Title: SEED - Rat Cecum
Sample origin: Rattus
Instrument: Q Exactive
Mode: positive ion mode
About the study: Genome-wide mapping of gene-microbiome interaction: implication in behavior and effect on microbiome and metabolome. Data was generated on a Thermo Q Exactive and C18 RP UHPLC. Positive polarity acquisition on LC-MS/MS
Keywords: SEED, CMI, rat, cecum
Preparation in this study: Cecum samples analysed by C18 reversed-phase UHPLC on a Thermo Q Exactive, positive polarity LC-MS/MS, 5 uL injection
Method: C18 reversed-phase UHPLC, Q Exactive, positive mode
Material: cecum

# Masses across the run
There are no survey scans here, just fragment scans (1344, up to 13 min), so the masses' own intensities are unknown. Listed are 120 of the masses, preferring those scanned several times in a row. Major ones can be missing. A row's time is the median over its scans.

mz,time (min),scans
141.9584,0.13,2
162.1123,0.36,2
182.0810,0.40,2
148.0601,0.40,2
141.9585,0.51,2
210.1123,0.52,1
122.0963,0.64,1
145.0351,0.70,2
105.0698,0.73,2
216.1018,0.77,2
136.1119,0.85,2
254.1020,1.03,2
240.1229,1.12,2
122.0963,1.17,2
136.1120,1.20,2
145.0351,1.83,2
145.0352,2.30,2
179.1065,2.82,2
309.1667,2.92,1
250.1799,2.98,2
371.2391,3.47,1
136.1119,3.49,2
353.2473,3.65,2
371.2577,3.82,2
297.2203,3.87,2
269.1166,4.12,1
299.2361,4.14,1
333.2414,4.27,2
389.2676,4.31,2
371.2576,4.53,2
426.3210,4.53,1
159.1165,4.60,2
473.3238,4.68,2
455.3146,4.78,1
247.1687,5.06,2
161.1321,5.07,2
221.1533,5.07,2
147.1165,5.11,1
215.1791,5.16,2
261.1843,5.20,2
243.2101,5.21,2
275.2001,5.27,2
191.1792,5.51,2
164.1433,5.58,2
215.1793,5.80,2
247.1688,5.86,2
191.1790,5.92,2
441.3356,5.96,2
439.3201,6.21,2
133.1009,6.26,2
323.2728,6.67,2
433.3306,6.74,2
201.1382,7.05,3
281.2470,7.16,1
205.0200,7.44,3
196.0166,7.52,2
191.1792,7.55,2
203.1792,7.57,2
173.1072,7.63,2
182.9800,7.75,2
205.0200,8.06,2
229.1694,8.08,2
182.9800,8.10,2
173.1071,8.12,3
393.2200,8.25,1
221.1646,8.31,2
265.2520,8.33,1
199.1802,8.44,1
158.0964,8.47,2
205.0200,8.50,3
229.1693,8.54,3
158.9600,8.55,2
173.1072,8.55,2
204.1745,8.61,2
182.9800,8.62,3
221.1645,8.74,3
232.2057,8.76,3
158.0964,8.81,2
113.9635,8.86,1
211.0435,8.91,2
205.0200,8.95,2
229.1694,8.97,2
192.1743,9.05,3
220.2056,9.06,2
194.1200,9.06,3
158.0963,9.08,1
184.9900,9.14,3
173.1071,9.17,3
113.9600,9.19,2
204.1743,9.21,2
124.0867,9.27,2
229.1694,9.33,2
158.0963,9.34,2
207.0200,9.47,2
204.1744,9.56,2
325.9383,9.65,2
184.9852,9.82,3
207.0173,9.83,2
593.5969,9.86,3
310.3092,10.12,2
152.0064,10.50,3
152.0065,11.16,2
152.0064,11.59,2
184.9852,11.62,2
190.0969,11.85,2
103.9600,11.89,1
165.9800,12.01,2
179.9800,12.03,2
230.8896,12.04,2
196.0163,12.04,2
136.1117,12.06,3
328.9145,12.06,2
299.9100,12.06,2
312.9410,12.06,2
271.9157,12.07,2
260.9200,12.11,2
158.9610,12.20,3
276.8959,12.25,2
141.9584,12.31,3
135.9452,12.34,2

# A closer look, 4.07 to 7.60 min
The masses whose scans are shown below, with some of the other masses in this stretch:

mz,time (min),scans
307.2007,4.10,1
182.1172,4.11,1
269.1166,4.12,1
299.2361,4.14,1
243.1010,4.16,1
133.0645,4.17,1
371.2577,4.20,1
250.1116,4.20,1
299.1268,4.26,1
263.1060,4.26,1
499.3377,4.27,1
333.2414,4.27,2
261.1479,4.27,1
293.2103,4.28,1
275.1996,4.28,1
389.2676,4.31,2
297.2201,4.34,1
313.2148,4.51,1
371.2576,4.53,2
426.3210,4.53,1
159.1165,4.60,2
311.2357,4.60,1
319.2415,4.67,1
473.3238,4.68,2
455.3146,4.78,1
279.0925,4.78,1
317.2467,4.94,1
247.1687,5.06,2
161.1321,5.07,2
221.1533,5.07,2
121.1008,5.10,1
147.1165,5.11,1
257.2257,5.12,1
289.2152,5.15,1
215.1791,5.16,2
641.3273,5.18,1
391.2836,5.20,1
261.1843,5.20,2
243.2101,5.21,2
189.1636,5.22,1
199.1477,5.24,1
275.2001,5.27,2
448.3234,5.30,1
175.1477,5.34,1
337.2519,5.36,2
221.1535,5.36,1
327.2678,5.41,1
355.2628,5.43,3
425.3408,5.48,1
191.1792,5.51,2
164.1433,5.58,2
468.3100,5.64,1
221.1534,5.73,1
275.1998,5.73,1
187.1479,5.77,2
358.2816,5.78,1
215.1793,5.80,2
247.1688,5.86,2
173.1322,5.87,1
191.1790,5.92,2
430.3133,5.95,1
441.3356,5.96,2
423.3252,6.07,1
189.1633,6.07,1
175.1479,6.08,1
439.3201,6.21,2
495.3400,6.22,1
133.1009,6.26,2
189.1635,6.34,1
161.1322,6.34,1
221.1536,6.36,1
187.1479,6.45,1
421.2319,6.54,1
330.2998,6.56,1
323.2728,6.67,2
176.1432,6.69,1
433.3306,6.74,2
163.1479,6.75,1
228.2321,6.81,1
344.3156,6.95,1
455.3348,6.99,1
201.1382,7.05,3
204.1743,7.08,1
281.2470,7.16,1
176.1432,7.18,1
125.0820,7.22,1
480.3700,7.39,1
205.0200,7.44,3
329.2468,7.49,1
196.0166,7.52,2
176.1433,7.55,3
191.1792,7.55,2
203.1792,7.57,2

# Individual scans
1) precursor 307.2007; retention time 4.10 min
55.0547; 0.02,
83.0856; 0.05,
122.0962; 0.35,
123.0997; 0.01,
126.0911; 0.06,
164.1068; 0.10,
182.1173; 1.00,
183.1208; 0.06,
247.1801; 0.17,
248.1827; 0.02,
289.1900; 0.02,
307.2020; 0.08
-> Tentative composition C17H27N2O3+.
Peaks: 307.2020 = C17H27N2O3+ precursor; 247.1801 = C15H23N2O+ loss of C2H4O2; 182.1173 = C10H16NO2+; 164.1068 = C10H14NO+; 126.0911 = C7H12NO+; 122.0962 = C8H12N+; 83.0856 = C6H11+

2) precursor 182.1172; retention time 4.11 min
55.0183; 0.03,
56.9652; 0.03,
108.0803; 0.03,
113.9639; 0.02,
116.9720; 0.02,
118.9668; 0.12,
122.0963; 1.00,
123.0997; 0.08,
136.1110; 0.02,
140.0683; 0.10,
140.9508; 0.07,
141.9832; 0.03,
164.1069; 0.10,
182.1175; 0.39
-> C10H16NO2+; most likely C10H15NO2 as [M+H]+. No structure assigned.
Peaks: 182.1175 = C10H16NO2+ precursor; 164.1069 = C10H14NO+ loss of H2O; 122.0963 = C8H12N+ loss of C2H4O2

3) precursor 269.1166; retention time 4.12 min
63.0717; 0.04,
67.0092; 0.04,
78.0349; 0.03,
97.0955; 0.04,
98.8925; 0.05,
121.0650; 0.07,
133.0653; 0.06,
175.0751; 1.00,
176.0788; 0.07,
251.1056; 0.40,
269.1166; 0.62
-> Composition C17H17O3+; not identified further.
Peaks: 269.1166 = C17H17O3+ precursor; 251.1056 = C17H15O2+ loss of H2O; 175.0751 = C11H11O2+ loss of C6H6O; 133.0653 = C9H9O+; 121.0650 = C8H9O+
Chance of each structure: 0.29 Diphenolic acid, CC(CCC(=O)O)(c1ccc(O)cc1)c1ccc(O)cc1 as [M+H-H2O]+; 0.06 CC(=O)C(=Cc1ccc(O)cc1)Cc1ccc(O)cc1 as [M+H]+; 0.65 none of these

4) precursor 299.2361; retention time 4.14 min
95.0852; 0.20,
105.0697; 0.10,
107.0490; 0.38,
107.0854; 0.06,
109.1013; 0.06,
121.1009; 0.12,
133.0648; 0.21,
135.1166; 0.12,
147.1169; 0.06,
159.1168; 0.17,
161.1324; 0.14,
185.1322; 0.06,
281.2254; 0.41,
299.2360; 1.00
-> Composition C21H31O+; not identified further. Class: Steroids and steroid derivatives.
Peaks: 299.2360 = C21H31O+ precursor; 281.2254 = C21H29+ loss of H2O; 185.1322 = C14H17+; 161.1324 = C12H17+; 159.1168 = C12H15+; 147.1169 = C11H15+; 135.1166 = C10H15+; 133.0648 = C9H9O+; 121.1009 = C9H13+; 109.1013 = C8H13+; 107.0854 = C8H11+; 107.0490 = C7H7O+; 105.0697 = C8H9+; 95.0852 = C7H11+

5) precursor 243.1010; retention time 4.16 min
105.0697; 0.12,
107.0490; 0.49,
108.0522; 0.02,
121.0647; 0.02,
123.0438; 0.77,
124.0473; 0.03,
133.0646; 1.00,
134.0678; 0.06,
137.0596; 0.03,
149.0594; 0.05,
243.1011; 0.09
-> Level 2: Equol | C15H14O3 | [M+H]+ | Oc1ccc(C2COc3cc(O)ccc3C2)cc1. (Isoflavonoids).
Peaks: 243.1011 = C15H15O3+ precursor; 149.0594 = C9H9O2+ (piece *C1COc2cc(O)ccc2C1); 137.0596 = C8H9O2+; 133.0646 = C9H9O+; 123.0438 = C7H7O2+; 121.0647 = C8H9O+; 107.0490 = C7H7O+ hydroxybenzyl; 105.0697 = C8H9+

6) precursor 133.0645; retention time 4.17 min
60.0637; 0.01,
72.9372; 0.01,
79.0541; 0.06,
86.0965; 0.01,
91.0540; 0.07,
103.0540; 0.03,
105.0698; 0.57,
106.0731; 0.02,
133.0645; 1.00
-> Composition C9H9O+; not identified further.
Peaks: 133.0645 = C9H9O+ precursor; 105.0698 = C8H9+ loss of CO; 103.0540 = C8H7+ loss of CH2O; 91.0540 = C7H7+ loss of C2H2O; 79.0541 = C6H7+ loss of C3H2O

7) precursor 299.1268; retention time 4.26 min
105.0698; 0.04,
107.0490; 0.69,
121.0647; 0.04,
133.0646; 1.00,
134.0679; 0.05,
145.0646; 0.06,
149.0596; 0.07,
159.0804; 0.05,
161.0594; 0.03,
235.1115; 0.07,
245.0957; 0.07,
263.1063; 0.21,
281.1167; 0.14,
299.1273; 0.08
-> [M+H]+ of Enterolactone (C18H18O4); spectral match. O=C1OCC(Cc2cccc(O)c2)C1Cc1cccc(O)c1. Class: Lignans, neolignans and related compounds > Furanoid lignans.
Peaks: 299.1273 = C18H19O4+ precursor; 281.1167 = C18H17O3+ loss of H2O; 263.1063 = C18H15O2+ loss of 2 H2O; 245.0957 = C18H13O+ loss of 3 H2O; 235.1115 = C17H15O+ loss of CH2O2 + H2O; 161.0594 = C10H9O2+; 159.0804 = C11H11O+; 149.0596 = C9H9O2+; 145.0646 = C10H9O+; 133.0646 = C9H9O+; 121.0647 = C8H9O+; 107.0490 = C7H7O+ (piece *Cc1cccc(O)c1); 105.0698 = C8H9+

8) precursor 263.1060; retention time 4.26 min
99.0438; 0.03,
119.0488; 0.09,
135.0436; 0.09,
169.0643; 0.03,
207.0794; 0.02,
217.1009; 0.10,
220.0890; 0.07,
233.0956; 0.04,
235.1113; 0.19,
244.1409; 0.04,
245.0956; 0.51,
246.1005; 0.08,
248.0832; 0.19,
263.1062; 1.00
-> Appears at about the same time as scan 7, and the two masses fit one molecule, C18H18O4, as [M+H]+ there and [M+H-2H2O]+ here. The ion is then C18H15O2+.
Peaks: 263.1062 = C18H15O2+ precursor; 248.0832 = C17H12O2+•; 245.0956 = C18H13O+ loss of H2O; 235.1113 = C17H15O+ loss of CO; 233.0956 = C17H13O+ loss of CH2O; 217.1009 = C17H13+ loss of CH2O2; 207.0794 = C15H11O+ loss of C3H4O; 169.0643 = C12H9O+ loss of C6H6O; 135.0436 = C8H7O2+; 119.0488 = C8H7O+; 99.0438 = C5H7O2+

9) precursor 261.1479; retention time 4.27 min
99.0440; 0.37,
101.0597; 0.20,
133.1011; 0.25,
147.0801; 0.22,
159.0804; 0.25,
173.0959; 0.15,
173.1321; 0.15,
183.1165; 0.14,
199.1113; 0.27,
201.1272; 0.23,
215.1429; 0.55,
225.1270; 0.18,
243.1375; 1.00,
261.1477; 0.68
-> C16H21O3+; most likely C16H20O3 as [M+H]+. No structure assigned.
Peaks: 261.1477 = C16H21O3+ precursor; 243.1375 = C16H19O2+ loss of H2O; 225.1270 = C16H17O+ loss of 2 H2O; 215.1429 = C15H19O+ loss of CH2O2; 201.1272 = C14H17O+ loss of C2H4O2; 199.1113 = C14H15O+ loss of C2H6O2; 183.1165 = C14H15+ loss of C2H6O3; 173.1321 = C13H17+ loss of C3H4O3; 173.0959 = C12H13O+ loss of C4H8O2; 159.0804 = C11H11O+; 147.0801 = C10H11O+; 133.1011 = C10H13+; 101.0597 = C5H9O2+; 99.0440 = C5H7O2+
Chance of each structure: 0.07 CC(O)C=CC1C=CC(=O)C1=CCCCCCC(=O)O as [M+H-H2O]+; 0.05 CC=CCC1C=CC(=O)C1=CCC1CCCC(=O)O1 as [M+H]+; 0.88 none of these

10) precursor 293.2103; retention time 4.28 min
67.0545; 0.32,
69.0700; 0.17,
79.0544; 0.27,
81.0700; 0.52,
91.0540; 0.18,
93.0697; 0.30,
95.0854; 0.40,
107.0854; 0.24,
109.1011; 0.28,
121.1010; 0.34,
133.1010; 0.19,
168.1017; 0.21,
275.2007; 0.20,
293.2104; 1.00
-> Composition C18H29O3+; not identified further. Class: Fatty Acyls.
Peaks: 293.2104 = C18H29O3+ precursor; 275.2007 = C18H27O2+ loss of H2O; 133.1010 = C10H13+; 121.1010 = C9H13+; 109.1011 = C8H13+; 107.0854 = C8H11+; 95.0854 = C7H11+; 93.0697 = C7H9+; 91.0540 = C7H7+; 81.0700 = C6H9+; 79.0544 = C6H7+; 69.0700 = C5H9+; 67.0545 = C5H7+

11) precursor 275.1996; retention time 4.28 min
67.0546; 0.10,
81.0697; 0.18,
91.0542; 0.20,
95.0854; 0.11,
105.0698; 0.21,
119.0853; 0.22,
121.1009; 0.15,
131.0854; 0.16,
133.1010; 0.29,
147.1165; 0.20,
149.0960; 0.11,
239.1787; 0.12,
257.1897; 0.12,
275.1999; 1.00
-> Composition C18H27O2+; not identified further. Class: Fatty Acyls.
Peaks: 275.1999 = C18H27O2+ precursor; 257.1897 = C18H25O+ loss of H2O; 239.1787 = C18H23+ loss of 2 H2O; 149.0960 = C10H13O+; 147.1165 = C11H15+; 133.1010 = C10H13+; 131.0854 = C10H11+; 121.1009 = C9H13+; 119.0853 = C9H11+; 105.0698 = C8H9+; 95.0854 = C7H11+; 91.0542 = C7H7+; 81.0697 = C6H9+; 67.0546 = C5H7+

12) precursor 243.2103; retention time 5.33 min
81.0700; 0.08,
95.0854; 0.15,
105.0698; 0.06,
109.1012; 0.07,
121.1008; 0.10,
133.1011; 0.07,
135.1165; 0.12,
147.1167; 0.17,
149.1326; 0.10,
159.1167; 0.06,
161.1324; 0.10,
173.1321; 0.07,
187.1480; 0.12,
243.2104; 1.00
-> Composition C18H27+; not identified further.
Peaks: 243.2104 = C18H27+ precursor; 187.1480 = C14H19+ loss of C4H8; 173.1321 = C13H17+ loss of C5H10; 161.1324 = C12H17+ loss of C6H10; 159.1167 = C12H15+ loss of C6H12; 149.1326 = C11H17+ loss of C7H10; 147.1167 = C11H15+ loss of C7H12; 135.1165 = C10H15+; 133.1011 = C10H13+; 121.1008 = C9H13+; 109.1012 = C8H13+; 105.0698 = C8H9+; 95.0854 = C7H11+; 81.0700 = C6H9+

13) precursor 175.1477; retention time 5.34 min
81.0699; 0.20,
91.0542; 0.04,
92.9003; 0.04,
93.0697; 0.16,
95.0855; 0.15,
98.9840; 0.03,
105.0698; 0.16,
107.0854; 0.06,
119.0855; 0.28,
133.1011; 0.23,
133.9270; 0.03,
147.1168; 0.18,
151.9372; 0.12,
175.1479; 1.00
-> Composition C13H19+; not identified further.
Peaks: 175.1479 = C13H19+ precursor; 147.1168 = C11H15+ loss of C2H4; 133.1011 = C10H13+ loss of C3H6; 119.0855 = C9H11+ loss of C4H8; 107.0854 = C8H11+ loss of C5H8; 105.0698 = C8H9+ loss of C5H10; 95.0855 = C7H11+ loss of C6H8; 93.0697 = C7H9+ loss of C6H10; 91.0542 = C7H7+ loss of C6H12; 81.0699 = C6H9+ loss of C7H10

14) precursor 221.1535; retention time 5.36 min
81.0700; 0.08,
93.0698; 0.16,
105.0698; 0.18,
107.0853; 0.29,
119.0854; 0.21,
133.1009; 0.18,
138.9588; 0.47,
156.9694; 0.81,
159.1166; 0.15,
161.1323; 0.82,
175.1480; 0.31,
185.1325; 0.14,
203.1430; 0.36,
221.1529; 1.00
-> C14H21O2+; most likely C14H20O2 as [M+H]+. No structure assigned.
Peaks: 221.1529 = C14H21O2+ precursor; 203.1430 = C14H19O+ loss of H2O; 185.1325 = C14H17+ loss of 2 H2O; 175.1480 = C13H19+ loss of CH2O2; 161.1323 = C12H17+ loss of C2H4O2; 159.1166 = C12H15+ loss of C2H6O2; 133.1009 = C10H13+ loss of C4H8O2; 119.0854 = C9H11+; 107.0853 = C8H11+; 105.0698 = C8H9+; 93.0698 = C7H9+; 81.0700 = C6H9+
Chance of each structure for C14H20O2 [M+H]+: 0.10 C=C1CCCC2(C)CC3OC(=O)CC3CC12; 0.90 none of these

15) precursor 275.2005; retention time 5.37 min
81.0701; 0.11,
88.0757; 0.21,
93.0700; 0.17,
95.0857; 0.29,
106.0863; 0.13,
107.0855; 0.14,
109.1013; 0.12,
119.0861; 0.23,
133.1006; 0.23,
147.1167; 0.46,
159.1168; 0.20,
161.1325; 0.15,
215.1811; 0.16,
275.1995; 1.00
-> Composition C18H27O2+; not identified further.
Peaks: 275.1995 = C18H27O2+ precursor; 161.1325 = C12H17+; 159.1168 = C12H15+; 147.1167 = C11H15+; 133.1006 = C10H13+; 119.0861 = C9H11+; 109.1013 = C8H13+; 107.0855 = C8H11+; 95.0857 = C7H11+; 93.0700 = C7H9+; 81.0701 = C6H9+
Chance of each structure for C18H26O2 [M+H]+: 0.14 CC#CCC(C)C1=CCC2C(OC(C)=O)CCCC12C; 0.86 none of these

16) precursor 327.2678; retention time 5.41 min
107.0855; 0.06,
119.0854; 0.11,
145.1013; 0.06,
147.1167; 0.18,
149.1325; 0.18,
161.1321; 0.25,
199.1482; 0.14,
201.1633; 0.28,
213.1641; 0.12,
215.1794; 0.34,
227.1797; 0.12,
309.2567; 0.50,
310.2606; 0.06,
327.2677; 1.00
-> Composition C23H35O+; not identified further. Class: Steroids and steroid derivatives.
Peaks: 327.2677 = C23H35O+ precursor; 309.2567 = C23H33+ loss of H2O; 227.1797 = C17H23+; 215.1794 = C16H23+; 213.1641 = C16H21+; 201.1633 = C15H21+; 199.1482 = C15H19+; 161.1321 = C12H17+; 149.1325 = C11H17+; 147.1167 = C11H15+; 145.1013 = C11H13+; 119.0854 = C9H11+; 107.0855 = C8H11+
Chance of each structure: 0.18 C=C1C=CCC23CCC4C(CCC5CC(O)CCC54C)C2CCC13 as [M+H]+; 0.09 C#CC(C)C1CCC2C3CC=C4CC(O)CCC4(C)C3CCC12C as [M+H]+; 0.05 CC1CC(O)CC2CCC3=C4CCC5CCCCC5C4=CCC3C12 as [M+H]+; 0.04 C=C=CC(O)C1CCC2C3CCC4CC(O)CCC4(C)C3CCC12C as [M+H-H2O]+; 0.64 none of these

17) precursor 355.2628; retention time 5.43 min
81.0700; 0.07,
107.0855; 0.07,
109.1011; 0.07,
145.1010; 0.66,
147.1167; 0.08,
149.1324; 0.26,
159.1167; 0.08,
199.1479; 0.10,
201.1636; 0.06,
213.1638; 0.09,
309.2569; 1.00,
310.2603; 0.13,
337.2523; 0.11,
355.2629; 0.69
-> Composition C24H35O2+; not identified further. Class: Steroids and steroid derivatives.
Peaks: 355.2629 = C24H35O2+ precursor; 337.2523 = C24H33O+ loss of H2O; 309.2569 = C23H33+ loss of CH2O2; 213.1638 = C16H21+; 201.1636 = C15H21+; 199.1479 = C15H19+; 159.1167 = C12H15+; 149.1324 = C11H17+; 147.1167 = C11H15+; 145.1010 = C11H13+; 109.1011 = C8H13+; 107.0855 = C8H11+; 81.0700 = C6H9+

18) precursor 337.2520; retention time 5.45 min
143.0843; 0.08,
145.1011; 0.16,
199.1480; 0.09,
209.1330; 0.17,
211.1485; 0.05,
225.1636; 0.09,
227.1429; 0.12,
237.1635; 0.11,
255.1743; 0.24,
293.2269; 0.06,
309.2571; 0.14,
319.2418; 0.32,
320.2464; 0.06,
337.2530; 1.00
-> Composition C24H33O+; not identified further.
Peaks: 337.2530 = C24H33O+ precursor; 319.2418 = C24H31+ loss of H2O; 309.2571 = C23H33+ loss of CO; 293.2269 = C22H29+ loss of C2H4O; 255.1743 = C18H23O+ loss of C6H10; 237.1635 = C18H21+; 227.1429 = C16H19O+; 225.1636 = C17H21+; 211.1485 = C16H19+; 209.1330 = C16H17+; 199.1480 = C15H19+; 145.1011 = C11H13+

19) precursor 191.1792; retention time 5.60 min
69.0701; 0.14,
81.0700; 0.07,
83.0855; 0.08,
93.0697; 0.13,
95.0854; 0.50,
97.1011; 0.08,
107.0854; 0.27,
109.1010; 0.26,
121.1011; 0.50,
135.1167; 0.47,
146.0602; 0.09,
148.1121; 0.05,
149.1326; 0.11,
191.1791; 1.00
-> Composition C14H23+; not identified further.
Peaks: 191.1791 = C14H23+ precursor; 149.1326 = C11H17+ loss of C3H6; 135.1167 = C10H15+ loss of C4H8; 121.1011 = C9H13+ loss of C5H10; 109.1010 = C8H13+ loss of C6H10; 107.0854 = C8H11+ loss of C6H12; 97.1011 = C7H13+ loss of C7H10; 95.0854 = C7H11+ loss of C7H12; 93.0697 = C7H9+ loss of C7H14; 83.0855 = C6H11+; 81.0700 = C6H9+; 69.0701 = C5H9+

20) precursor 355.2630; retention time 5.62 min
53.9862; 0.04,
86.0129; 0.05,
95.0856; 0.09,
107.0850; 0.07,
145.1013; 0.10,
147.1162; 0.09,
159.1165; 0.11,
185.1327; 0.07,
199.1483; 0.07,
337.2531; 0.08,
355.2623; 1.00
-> Composition C24H35O2+; not identified further. Class: Steroids and steroid derivatives.
Peaks: 355.2623 = C24H35O2+ precursor; 337.2531 = C24H33O+ loss of H2O; 199.1483 = C15H19+; 185.1327 = C14H17+; 159.1165 = C12H15+; 147.1162 = C11H15+; 145.1013 = C11H13+; 107.0850 = C8H11+; 95.0856 = C7H11+

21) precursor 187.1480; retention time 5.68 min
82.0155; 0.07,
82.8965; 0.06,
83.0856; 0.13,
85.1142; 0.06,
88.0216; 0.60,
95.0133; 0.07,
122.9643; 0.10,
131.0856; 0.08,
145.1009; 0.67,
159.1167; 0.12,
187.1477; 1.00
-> Composition C14H19+; not identified further.
Peaks: 187.1477 = C14H19+ precursor; 159.1167 = C12H15+ loss of C2H4; 145.1009 = C11H13+ loss of C3H6; 131.0856 = C10H11+ loss of C4H8; 83.0856 = C6H11+

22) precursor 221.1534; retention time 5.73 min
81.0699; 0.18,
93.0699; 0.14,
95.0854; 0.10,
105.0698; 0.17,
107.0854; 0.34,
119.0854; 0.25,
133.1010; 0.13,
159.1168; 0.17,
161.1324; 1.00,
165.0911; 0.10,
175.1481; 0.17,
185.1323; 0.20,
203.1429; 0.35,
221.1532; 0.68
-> Composition C14H21O2+; not identified further.
Peaks: 221.1532 = C14H21O2+ precursor; 203.1429 = C14H19O+ loss of H2O; 185.1323 = C14H17+ loss of 2 H2O; 175.1481 = C13H19+ loss of CH2O2; 165.0911 = C10H13O2+ loss of C4H8; 161.1324 = C12H17+ loss of C2H4O2; 159.1168 = C12H15+ loss of C2H6O2; 133.1010 = C10H13+ loss of C4H8O2; 119.0854 = C9H11+; 107.0854 = C8H11+; 105.0698 = C8H9+; 95.0854 = C7H11+; 93.0699 = C7H9+; 81.0699 = C6H9+

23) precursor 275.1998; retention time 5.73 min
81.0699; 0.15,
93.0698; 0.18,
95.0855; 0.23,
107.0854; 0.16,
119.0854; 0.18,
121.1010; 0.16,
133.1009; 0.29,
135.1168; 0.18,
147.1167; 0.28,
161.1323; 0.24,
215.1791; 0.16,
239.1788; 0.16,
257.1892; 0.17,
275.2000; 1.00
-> Composition C18H27O2+; not identified further. Class: Fatty Acyls.
Peaks: 275.2000 = C18H27O2+ precursor; 257.1892 = C18H25O+ loss of H2O; 239.1788 = C18H23+ loss of 2 H2O; 215.1791 = C16H23+ loss of C2H4O2; 161.1323 = C12H17+; 147.1167 = C11H15+; 135.1168 = C10H15+; 133.1009 = C10H13+; 121.1010 = C9H13+; 119.0854 = C9H11+; 107.0854 = C8H11+; 95.0855 = C7H11+; 93.0698 = C7H9+; 81.0699 = C6H9+

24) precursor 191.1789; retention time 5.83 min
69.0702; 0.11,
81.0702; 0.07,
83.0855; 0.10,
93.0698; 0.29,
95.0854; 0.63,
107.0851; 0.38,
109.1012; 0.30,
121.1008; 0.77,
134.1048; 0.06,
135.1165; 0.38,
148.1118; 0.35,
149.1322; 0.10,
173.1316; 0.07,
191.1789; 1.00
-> Composition C14H23+; not identified further.
Peaks: 191.1789 = C14H23+ precursor; 149.1322 = C11H17+ loss of C3H6; 135.1165 = C10H15+ loss of C4H8; 121.1008 = C9H13+ loss of C5H10; 109.1012 = C8H13+ loss of C6H10; 107.0851 = C8H11+ loss of C6H12; 95.0854 = C7H11+ loss of C7H12; 93.0698 = C7H9+ loss of C7H14; 83.0855 = C6H11+; 81.0702 = C6H9+; 69.0702 = C5H9+

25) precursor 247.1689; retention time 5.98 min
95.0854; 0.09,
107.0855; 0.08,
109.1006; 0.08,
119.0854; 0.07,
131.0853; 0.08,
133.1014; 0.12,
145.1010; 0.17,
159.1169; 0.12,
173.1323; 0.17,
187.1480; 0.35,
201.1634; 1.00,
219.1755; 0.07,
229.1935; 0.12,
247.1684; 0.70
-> Composition C16H23O2+; not identified further.
Peaks: 247.1684 = C16H23O2+ precursor; 201.1634 = C15H21+ loss of CH2O2; 187.1480 = C14H19+ loss of C2H4O2; 173.1323 = C13H17+ loss of C3H6O2; 159.1169 = C12H15+ loss of C4H8O2; 145.1010 = C11H13+; 133.1014 = C10H13+; 131.0853 = C10H11+; 119.0854 = C9H11+; 109.1006 = C8H13+; 107.0855 = C8H11+; 95.0854 = C7H11+

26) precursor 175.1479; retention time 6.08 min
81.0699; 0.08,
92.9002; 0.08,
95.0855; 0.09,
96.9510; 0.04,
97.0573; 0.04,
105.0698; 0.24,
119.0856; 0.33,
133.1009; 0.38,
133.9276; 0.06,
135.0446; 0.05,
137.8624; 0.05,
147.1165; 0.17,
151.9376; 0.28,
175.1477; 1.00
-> Composition C13H19+; not identified further.
Peaks: 175.1477 = C13H19+ precursor; 147.1165 = C11H15+ loss of C2H4; 133.1009 = C10H13+ loss of C3H6; 119.0856 = C9H11+ loss of C4H8; 105.0698 = C8H9+ loss of C5H10; 95.0855 = C7H11+ loss of C6H8; 81.0699 = C6H9+ loss of C7H10

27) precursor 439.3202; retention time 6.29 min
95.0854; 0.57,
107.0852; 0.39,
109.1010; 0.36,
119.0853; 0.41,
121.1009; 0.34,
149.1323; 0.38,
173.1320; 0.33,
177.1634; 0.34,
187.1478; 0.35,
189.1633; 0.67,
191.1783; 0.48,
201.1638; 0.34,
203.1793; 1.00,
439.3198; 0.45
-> Composition C29H43O3+; not identified further.
Peaks: 439.3198 = C29H43O3+ precursor; 203.1793 = C15H23+; 201.1638 = C15H21+; 191.1783 = C14H23+; 189.1633 = C14H21+; 187.1478 = C14H19+; 177.1634 = C13H21+; 173.1320 = C13H17+; 149.1323 = C11H17+; 121.1009 = C9H13+; 119.0853 = C9H11+; 109.1010 = C8H13+; 107.0852 = C8H11+; 95.0854 = C7H11+

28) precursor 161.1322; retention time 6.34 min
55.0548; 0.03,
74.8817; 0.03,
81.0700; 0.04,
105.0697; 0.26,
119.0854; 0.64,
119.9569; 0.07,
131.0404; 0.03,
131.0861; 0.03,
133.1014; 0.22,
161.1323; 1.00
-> Composition C12H17+; not identified further.
Peaks: 161.1323 = C12H17+ precursor; 133.1014 = C10H13+ loss of C2H4; 131.0861 = C10H11+ loss of C2H6; 119.0854 = C9H11+ loss of C3H6; 105.0697 = C8H9+ loss of C4H8; 81.0700 = C6H9+ loss of C6H8; 55.0548 = C4H7+

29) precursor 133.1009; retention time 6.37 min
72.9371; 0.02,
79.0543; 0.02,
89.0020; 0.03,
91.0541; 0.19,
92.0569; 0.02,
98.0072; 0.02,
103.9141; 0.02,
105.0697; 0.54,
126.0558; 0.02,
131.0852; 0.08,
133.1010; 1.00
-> Composition C10H13+; not identified further.
Peaks: 133.1010 = C10H13+ precursor; 105.0697 = C8H9+ loss of C2H4; 91.0541 = C7H7+ loss of C3H6

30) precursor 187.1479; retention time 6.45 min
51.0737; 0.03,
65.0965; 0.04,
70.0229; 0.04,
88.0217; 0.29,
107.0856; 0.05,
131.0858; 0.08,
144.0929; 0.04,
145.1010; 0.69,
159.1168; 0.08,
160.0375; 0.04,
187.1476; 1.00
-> Composition C14H19+; not identified further.
Peaks: 187.1476 = C14H19+ precursor; 159.1168 = C12H15+ loss of C2H4; 145.1010 = C11H13+ loss of C3H6; 131.0858 = C10H11+ loss of C4H8; 107.0856 = C8H11+ loss of C6H8

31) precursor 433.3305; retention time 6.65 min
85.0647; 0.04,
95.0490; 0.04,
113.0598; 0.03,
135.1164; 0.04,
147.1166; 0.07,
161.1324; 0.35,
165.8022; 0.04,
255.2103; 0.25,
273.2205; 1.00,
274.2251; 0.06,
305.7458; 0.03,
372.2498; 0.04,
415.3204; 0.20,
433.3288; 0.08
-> Composition C27H45O4+; not identified further.
Peaks: 433.3288 = C27H45O4+ precursor; 415.3204 = C27H43O3+ loss of H2O; 273.2205 = C19H29O+; 255.2103 = C19H27+; 161.1324 = C12H17+; 147.1166 = C11H15+

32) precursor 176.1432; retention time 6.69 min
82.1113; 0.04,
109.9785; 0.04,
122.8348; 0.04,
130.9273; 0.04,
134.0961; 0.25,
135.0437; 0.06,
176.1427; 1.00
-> Composition C12H18N+; not identified further.
Peaks: 176.1427 = C12H18N+ precursor; 134.0961 = C9H12N+ loss of C3H6

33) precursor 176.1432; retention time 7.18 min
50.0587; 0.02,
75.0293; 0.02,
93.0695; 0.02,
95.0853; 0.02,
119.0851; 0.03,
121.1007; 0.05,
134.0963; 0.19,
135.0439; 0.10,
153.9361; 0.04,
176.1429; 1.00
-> Composition C12H18N+; not identified further.
Peaks: 176.1429 = C12H18N+ precursor; 134.0963 = C9H12N+ loss of C3H6; 121.1007 = C9H13+ loss of C3H5N; 119.0851 = C9H11+ loss of C3H7N; 95.0853 = C7H11+ loss of C5H7N; 93.0695 = C7H9+ loss of C5H9N

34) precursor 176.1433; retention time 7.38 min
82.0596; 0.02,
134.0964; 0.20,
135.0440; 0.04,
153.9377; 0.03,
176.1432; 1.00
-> Composition C12H18N+; not identified further.
Peaks: 176.1432 = C12H18N+ precursor; 134.0964 = C9H12N+ loss of C3H6

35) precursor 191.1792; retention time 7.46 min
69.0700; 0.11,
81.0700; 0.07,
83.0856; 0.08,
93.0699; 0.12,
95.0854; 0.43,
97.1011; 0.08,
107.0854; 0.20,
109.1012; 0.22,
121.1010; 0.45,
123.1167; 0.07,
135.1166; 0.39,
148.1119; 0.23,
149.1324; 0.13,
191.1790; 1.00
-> Composition C14H23+; not identified further.
Peaks: 191.1790 = C14H23+ precursor; 149.1324 = C11H17+ loss of C3H6; 135.1166 = C10H15+ loss of C4H8; 123.1167 = C9H15+ loss of C5H8; 121.1010 = C9H13+ loss of C5H10; 109.1012 = C8H13+ loss of C6H10; 107.0854 = C8H11+ loss of C6H12; 97.1011 = C7H13+ loss of C7H10; 95.0854 = C7H11+ loss of C7H12; 93.0699 = C7H9+ loss of C7H14; 83.0856 = C6H11+; 81.0700 = C6H9+; 69.0700 = C5H9+

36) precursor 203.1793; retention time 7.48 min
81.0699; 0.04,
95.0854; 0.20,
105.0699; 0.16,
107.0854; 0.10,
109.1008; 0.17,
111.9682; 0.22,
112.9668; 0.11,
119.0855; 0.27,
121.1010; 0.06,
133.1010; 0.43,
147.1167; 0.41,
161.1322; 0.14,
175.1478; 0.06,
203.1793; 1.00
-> Composition C15H23+; not identified further.
Peaks: 203.1793 = C15H23+ precursor; 175.1478 = C13H19+ loss of C2H4; 161.1322 = C12H17+ loss of C3H6; 147.1167 = C11H15+ loss of C4H8; 133.1010 = C10H13+ loss of C5H10; 121.1010 = C9H13+ loss of C6H10; 119.0855 = C9H11+ loss of C6H12; 109.1008 = C8H13+ loss of C7H10; 107.0854 = C8H11+ loss of C7H12; 105.0699 = C8H9+ loss of C7H14; 95.0854 = C7H11+; 81.0699 = C6H9+

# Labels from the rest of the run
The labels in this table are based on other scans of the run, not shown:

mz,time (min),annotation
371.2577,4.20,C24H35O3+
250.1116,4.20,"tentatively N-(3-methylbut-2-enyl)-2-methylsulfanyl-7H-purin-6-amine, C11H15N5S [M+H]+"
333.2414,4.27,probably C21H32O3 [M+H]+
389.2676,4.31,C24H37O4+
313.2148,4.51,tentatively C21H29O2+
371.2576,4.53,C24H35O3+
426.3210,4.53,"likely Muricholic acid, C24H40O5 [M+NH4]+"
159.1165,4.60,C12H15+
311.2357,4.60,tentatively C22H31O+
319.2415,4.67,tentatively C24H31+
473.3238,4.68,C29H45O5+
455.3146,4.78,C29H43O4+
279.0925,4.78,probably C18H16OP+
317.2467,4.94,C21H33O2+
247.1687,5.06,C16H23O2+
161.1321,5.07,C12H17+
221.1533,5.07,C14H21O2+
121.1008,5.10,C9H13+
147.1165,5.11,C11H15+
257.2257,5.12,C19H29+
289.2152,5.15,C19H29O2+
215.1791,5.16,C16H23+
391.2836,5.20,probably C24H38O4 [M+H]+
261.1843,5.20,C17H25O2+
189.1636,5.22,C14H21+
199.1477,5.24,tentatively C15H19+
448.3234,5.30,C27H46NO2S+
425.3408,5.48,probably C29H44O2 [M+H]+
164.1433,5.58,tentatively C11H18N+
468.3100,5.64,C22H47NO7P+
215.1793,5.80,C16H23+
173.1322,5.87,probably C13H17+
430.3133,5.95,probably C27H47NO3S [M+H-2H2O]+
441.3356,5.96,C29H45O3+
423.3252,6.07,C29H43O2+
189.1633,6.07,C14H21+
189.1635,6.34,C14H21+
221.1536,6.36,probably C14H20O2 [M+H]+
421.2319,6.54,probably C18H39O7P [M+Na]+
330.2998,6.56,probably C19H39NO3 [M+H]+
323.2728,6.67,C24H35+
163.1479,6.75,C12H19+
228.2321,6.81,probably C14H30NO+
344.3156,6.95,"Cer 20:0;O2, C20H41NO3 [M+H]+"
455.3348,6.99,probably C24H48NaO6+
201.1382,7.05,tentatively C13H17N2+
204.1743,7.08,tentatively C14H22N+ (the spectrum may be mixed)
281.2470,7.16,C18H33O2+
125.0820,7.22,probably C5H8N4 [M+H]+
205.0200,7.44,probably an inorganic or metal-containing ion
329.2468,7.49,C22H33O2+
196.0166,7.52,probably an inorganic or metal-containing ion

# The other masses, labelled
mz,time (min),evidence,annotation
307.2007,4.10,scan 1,tentatively C17H27N2O3+
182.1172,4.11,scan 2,probably C10H15NO2 [M+H]+
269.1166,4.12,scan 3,C17H17O3+
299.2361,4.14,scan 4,C21H31O+
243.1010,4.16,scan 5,"putatively Equol, C15H14O3 [M+H]+"
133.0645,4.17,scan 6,C9H9O+
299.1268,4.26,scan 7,"putatively Enterolactone, C18H18O4 [M+H]+"
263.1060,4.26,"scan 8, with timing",probably [M+H-2H2O]+ of the molecule that gives 299.1268 (putatively Enterolactone)
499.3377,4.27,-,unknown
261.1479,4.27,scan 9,probably C16H20O3 [M+H]+
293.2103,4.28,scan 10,C18H29O3+
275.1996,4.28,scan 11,C18H27O2+
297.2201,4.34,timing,probably [M+H-2H2O]+ of the molecule that gives 333.2414 (C21H32O3)
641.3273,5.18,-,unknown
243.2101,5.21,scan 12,C18H27+
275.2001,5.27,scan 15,C18H27O2+
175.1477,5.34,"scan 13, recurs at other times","C13H19+ (perhaps background, or a peak's tail)"
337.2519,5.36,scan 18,C24H33O+
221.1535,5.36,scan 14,probably C14H20O2 [M+H]+
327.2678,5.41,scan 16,C23H35O+
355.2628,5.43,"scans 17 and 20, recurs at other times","C24H35O2+ (perhaps background, or a peak's tail)"
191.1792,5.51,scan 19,C14H23+
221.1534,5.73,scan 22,C14H21O2+
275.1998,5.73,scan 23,C18H27O2+
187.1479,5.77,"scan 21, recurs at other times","C14H19+ (perhaps background, or a peak's tail)"
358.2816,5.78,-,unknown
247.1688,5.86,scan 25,C16H23O2+
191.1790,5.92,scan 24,C14H23+
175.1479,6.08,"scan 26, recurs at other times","C13H19+ (perhaps background, or a peak's tail)"
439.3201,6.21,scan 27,C29H43O3+
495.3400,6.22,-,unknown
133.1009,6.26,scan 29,C10H13+
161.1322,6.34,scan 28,C12H17+
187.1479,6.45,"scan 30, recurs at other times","C14H19+ (perhaps background, or a peak's tail)"
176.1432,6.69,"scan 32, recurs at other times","C12H18N+ (perhaps background, or a peak's tail)"
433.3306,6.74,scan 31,C27H45O4+
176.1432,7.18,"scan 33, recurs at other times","C12H18N+ (perhaps background, or a peak's tail)"
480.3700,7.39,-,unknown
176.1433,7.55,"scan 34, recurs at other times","C12H18N+ (perhaps background, or a peak's tail)"
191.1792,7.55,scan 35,C14H23+
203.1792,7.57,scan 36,C15H23+

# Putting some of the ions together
- At 4.26 min, 2 masses probably come from one molecule, putatively Enterolactone (C18H18O4): 299.1268 [M+H]+ and 263.1060 [M+H-2H2O]+.
- At 4.27 min, 2 masses probably come from one molecule, C21H32O3: 333.2414 [M+H]+ and 297.2201 [M+H-2H2O]+.